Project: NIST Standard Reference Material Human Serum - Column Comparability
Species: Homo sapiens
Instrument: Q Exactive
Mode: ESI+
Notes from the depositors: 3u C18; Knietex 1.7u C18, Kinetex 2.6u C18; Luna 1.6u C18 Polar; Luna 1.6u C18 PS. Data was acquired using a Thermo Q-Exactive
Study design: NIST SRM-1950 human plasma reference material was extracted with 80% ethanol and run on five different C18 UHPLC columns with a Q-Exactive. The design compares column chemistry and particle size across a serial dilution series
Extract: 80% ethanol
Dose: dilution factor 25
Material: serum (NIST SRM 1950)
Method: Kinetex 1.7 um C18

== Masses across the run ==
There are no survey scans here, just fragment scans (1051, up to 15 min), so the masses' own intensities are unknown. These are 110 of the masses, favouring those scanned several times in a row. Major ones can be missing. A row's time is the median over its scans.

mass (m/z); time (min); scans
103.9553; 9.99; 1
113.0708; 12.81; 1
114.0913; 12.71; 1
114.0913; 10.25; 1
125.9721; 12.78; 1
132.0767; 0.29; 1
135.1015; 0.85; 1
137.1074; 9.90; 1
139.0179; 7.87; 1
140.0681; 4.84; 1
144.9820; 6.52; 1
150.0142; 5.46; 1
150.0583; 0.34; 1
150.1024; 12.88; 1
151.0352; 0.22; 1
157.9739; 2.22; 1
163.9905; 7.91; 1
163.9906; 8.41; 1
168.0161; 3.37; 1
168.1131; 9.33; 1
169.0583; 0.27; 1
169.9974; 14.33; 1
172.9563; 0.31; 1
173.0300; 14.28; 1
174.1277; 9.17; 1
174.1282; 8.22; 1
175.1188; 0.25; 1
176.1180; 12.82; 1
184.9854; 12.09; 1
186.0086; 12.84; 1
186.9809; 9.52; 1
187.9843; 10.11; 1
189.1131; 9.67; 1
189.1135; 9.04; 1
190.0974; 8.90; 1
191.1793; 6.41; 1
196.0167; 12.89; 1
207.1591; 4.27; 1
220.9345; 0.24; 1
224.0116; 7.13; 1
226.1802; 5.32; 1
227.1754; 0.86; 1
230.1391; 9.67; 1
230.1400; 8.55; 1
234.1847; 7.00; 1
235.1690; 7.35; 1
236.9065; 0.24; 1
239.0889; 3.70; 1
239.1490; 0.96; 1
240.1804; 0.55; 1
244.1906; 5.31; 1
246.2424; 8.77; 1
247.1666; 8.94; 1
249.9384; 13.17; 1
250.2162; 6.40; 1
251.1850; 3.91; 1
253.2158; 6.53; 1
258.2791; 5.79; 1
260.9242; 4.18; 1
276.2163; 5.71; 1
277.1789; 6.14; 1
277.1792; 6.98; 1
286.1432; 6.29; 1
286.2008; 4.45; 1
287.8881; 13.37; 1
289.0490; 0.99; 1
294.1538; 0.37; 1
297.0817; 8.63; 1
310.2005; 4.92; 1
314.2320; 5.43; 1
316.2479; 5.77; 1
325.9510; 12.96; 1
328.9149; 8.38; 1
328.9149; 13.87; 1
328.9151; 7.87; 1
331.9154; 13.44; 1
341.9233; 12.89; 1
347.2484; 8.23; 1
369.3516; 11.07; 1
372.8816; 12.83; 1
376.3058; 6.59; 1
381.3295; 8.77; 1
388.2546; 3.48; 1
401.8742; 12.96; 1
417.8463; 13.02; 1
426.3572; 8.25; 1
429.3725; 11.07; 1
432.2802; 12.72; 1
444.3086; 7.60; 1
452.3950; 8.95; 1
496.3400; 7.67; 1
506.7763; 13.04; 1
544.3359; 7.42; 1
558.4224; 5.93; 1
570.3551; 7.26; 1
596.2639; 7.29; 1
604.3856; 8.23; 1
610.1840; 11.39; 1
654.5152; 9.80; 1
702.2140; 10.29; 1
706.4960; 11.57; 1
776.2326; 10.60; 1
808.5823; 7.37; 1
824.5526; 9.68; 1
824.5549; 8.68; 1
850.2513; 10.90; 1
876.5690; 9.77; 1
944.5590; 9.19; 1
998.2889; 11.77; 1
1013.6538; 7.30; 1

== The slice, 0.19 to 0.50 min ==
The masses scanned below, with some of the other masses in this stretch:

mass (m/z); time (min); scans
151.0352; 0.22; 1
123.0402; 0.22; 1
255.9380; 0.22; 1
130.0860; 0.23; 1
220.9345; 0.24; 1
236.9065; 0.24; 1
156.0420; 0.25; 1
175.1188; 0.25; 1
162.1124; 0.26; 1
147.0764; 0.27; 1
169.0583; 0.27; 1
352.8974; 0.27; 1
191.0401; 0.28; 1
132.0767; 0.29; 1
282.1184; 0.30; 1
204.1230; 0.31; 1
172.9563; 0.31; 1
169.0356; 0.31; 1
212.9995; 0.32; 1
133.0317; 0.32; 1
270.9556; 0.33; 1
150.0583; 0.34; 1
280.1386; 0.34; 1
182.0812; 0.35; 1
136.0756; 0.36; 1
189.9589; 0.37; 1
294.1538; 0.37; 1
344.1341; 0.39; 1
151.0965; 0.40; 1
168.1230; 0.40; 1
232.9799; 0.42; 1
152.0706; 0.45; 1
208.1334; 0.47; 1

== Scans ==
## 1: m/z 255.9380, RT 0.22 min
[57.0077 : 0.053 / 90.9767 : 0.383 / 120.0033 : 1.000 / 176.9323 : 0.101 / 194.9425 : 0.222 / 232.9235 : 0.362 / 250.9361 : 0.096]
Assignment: Reads as inorganic or metal-containing ion.

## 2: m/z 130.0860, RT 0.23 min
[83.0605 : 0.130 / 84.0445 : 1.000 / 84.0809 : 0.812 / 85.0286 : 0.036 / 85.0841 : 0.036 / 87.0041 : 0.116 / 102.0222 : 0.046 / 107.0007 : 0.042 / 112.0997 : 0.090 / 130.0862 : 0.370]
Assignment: Neutral losses: CH2O2 to 84.0809, C2H6O to 84.0445. Assigned product ions: 84.0809 C5H10N+, 84.0445 C4H6NO+. [M+H]+ of C6H11NO2; best candidate, uncertain: Pipecolic acid, O=C(O)C1CCCCN1. Likely class: Carboxylic acids and derivatives.
Structure candidates for C6H11NO2 [M+H]+, most likely first:
0.68 Pipecolic acid, O=C(O)C1CCCCN1
0.32 something else

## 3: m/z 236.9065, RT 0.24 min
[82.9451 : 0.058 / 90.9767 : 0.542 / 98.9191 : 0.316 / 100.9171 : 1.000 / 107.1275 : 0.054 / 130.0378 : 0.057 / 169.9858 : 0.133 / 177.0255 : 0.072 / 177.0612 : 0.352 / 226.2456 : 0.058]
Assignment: Reads as inorganic or metal-containing ion.

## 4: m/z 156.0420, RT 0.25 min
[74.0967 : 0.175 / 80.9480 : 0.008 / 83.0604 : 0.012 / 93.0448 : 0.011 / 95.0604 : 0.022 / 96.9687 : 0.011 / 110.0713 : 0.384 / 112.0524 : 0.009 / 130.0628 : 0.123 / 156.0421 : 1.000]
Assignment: Reads as inorganic or metal-containing ion. A better scan would help confirm this.

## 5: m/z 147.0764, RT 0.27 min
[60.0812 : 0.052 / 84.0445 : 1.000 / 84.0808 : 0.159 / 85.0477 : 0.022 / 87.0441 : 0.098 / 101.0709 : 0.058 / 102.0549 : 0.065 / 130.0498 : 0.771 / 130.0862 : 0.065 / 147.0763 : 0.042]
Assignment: Neutral losses: H3N (ammonia) to 130.0498, CH2O2 (formic acid (or H2O + CO)) to 101.0709. C5H10N2O3, seen as [M+H]+. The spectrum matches Glutamine, N=C(O)CCC(N)C(=O)O (MSI level 2).

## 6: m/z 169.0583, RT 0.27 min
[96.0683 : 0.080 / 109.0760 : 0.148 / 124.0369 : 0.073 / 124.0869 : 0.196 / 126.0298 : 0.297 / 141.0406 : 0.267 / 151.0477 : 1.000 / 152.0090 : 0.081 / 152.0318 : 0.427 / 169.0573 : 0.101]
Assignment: Appears at about the same time as scan 5, and the two masses fit one molecule, C5H10N2O3, as [M+H]+ there and [M+Na]+ here. Neutral losses: NH3 to 152.0318, H2O to 151.0477. [M+Na]+ of C5H10N2O3, probably Glutamine, NC(=O)CCC(N)C(=O)O. Likely class: Carboxylic acids and derivatives.
Structure candidates for C5H10N2O3 [M+Na]+, most likely first:
0.80 Glutamine, NC(=O)CCC(N)C(=O)O
0.20 something else

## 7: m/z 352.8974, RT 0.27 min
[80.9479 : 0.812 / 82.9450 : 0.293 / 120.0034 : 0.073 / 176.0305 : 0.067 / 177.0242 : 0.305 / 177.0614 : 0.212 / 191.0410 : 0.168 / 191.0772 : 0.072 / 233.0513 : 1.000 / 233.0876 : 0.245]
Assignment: Reads as inorganic or metal-containing ion. A better scan would help confirm this.

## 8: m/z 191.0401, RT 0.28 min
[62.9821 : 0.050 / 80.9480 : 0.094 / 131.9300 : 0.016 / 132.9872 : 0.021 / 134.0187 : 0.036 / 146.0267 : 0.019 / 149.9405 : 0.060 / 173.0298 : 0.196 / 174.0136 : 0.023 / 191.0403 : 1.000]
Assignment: Appears at about the same time as scan 5, and together they fit one molecule, C5H10N2O3, as [M+H]+ there and [M+2Na-H]+ here. From this scan alone: Reads as inorganic or metal-containing ion. A better scan would help confirm this.

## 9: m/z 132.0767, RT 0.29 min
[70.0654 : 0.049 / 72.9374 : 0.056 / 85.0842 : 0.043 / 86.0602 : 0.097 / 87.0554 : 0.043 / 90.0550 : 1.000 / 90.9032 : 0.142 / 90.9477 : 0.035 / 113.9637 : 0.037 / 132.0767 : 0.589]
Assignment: Assigned ions: 90.0550 C3H8NO2+, 87.0554 C3H7N2O+. [M+H]+ of C4H9N3O2, probably Creatine, CN(CC(=O)O)C(=N)N. Likely class: Carboxylic acids and derivatives.
Structure candidates for C4H9N3O2 [M+H]+, most likely first:
0.86 Creatine, CN(CC(=O)O)C(=N)N
0.14 something else

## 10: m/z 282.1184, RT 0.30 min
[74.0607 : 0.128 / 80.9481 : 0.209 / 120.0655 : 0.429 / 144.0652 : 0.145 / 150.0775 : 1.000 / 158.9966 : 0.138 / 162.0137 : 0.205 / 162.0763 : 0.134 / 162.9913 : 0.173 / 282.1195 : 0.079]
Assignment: Neutral losses: C5H8O4 to 150.0775, C6H10O5 to 120.0655.

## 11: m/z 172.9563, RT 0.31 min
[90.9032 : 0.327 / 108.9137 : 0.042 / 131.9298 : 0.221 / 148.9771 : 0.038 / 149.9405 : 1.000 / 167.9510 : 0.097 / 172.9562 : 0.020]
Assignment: Reads as inorganic or metal-containing ion.

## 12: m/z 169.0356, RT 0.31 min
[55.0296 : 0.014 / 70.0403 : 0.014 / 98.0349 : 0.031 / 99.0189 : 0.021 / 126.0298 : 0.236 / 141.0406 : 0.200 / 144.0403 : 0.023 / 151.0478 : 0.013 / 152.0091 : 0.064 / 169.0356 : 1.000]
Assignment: Uric acid, C5H4N4O3, [M+H]+, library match (level 2). SMILES O=c1[nH]c(=O)c2[nH]c(=O)[nH]c2[nH]1

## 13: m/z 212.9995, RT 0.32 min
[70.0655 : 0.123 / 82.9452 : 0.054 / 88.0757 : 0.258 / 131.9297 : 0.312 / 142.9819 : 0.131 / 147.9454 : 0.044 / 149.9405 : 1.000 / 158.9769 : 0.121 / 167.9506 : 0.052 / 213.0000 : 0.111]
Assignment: Comes out with scan 12, and the two masses fit one molecule, C5H4N4O3, as [M+H]+ there and [M+2Na-H]+ here. Without that clue: Reads as inorganic or metal-containing ion.

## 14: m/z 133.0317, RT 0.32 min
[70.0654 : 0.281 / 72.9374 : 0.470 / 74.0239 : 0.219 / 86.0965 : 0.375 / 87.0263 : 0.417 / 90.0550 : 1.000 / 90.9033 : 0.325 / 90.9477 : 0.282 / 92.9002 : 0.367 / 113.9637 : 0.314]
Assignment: Neutral losses: CH2O2 to 87.0263.

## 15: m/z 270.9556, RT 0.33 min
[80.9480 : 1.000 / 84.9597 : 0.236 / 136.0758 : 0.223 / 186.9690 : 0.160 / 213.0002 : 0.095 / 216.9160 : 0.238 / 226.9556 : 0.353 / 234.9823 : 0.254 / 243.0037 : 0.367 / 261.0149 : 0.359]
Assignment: No confident match or formula.

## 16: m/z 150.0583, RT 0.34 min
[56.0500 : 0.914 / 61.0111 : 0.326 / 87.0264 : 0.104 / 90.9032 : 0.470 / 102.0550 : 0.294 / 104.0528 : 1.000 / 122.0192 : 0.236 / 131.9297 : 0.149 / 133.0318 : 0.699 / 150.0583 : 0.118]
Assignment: Neutral losses: H3N (ammonia) to 133.0318, CH2O2 (formic acid (or H2O + CO)) to 104.0528. Formula C5H11NO2S, ion [M+H]+. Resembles Methionine (C(=O)(O)C(N)CCSC) but not peak for peak; possibly an isomer.

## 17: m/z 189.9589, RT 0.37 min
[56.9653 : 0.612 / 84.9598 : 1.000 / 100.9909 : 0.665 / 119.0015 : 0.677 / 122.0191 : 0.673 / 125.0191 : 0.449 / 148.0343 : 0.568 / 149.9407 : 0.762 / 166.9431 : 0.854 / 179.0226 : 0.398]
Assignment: Reads as inorganic or metal-containing ion.

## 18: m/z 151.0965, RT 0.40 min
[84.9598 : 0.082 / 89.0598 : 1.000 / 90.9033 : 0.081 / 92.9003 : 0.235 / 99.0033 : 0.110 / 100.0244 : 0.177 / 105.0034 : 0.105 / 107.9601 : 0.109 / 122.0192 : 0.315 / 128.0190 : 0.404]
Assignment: [M+H]+ of C6H14O4, probably Triethylene glycol, OCCOCCOCCO. Much of the strong signal is not assigned to this ion.

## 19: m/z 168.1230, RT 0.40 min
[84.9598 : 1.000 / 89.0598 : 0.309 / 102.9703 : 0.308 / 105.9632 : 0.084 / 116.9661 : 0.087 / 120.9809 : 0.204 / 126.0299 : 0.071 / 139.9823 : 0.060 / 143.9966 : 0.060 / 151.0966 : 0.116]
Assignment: Appears at about the same time as scan 18, and together they fit one molecule, C6H14O4, as [M+H]+ there and [M+NH4]+ here. So this ion is probably C6H18NO4+.

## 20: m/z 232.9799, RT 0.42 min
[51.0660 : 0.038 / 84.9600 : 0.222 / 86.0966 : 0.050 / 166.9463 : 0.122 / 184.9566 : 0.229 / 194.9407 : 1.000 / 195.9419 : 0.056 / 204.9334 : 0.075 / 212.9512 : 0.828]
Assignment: Reads as inorganic or metal-containing ion.

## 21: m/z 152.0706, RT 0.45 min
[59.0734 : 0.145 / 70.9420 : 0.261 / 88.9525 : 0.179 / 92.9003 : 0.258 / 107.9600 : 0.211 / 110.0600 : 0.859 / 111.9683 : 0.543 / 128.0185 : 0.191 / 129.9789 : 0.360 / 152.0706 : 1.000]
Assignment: Neutral losses: C2H2O to 110.0600. C8H10NO2+; most likely C8H9NO2 as [M+H]+. No structure assigned.

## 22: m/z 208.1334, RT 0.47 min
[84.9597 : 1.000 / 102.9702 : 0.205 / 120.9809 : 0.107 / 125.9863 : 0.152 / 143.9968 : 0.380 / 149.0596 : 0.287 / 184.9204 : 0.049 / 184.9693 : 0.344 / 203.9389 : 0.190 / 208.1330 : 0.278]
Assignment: Neutral losses: C3H9N to 149.0596. Ion formula probably C12H18NO2+. Much of the strong signal is not assigned to this ion.

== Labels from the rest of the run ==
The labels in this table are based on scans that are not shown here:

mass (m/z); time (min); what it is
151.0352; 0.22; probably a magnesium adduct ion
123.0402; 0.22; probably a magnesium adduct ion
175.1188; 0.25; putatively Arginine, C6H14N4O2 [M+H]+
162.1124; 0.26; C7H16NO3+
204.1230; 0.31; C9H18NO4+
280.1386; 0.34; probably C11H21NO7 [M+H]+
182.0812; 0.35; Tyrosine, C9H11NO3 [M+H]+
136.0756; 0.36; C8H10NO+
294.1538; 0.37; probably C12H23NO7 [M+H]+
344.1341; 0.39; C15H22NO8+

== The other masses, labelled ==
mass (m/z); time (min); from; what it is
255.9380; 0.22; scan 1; probably an inorganic or metal-containing ion
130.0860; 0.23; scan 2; tentatively Pipecolic acid, C6H11NO2 [M+H]+
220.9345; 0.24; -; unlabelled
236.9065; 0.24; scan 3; probably an inorganic or metal-containing ion
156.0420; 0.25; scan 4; probably an inorganic or metal-containing ion
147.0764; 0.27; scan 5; putatively Glutamine, C5H10N2O3 [M+H]+
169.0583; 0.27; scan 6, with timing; probably [M+Na]+ of the molecule that gives 147.0764 (putatively Glutamine)
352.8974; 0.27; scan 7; probably an inorganic or metal-containing ion
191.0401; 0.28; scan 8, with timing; probably [M+2Na-H]+ of the molecule that gives 147.0764 (putatively Glutamine)
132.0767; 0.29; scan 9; likely Creatine, C4H9N3O2 [M+H]+
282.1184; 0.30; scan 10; unlabelled
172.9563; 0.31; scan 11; probably an inorganic or metal-containing ion
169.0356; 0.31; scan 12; putatively Uric acid, C5H4N4O3 [M+H]+
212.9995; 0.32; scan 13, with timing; probably [M+2Na-H]+ of the molecule that gives 169.0356 (putatively Uric acid)
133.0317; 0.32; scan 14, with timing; probably [M+H-NH3]+ of the molecule that gives 150.0583 (tentatively Methionine or an isomer)
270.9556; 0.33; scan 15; unlabelled
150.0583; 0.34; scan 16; tentatively Methionine or an isomer, C5H11NO2S [M+H]+
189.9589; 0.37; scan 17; probably an inorganic or metal-containing ion
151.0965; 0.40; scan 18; likely Triethylene glycol, C6H14O4 [M+H]+ (the spectrum may be mixed), usually a lab contaminant
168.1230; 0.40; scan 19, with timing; probably [M+NH4]+ of the molecule that gives 151.0965 (likely Triethylene glycol), usually a lab contaminant
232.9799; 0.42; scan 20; probably an inorganic or metal-containing ion
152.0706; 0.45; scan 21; probably C8H9NO2 [M+H]+
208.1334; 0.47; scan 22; tentatively C12H18NO2+ (the spectrum may be mixed)

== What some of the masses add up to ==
- At 0.27 min, 3 masses probably come from one molecule, putatively Glutamine (C5H10N2O3): 147.0764 [M+H]+, 169.0583 [M+Na]+ and 191.0401 [M+2Na-H]+.
- At 0.31 min, 2 masses probably come from one molecule, putatively Uric acid (C5H4N4O3): 169.0356 [M+H]+ and 212.9995 [M+2Na-H]+.
- At 0.34 min, 2 masses probably come from one molecule, tentatively Methionine or an isomer (C5H11NO2S): 150.0583 [M+H]+ and 133.0317 [M+H-NH3]+.
- At 0.40 min, 2 masses probably come from one molecule, likely Triethylene glycol (C6H14O4), usually a lab contaminant: 151.0965 [M+H]+ and 168.1230 [M+NH4]+.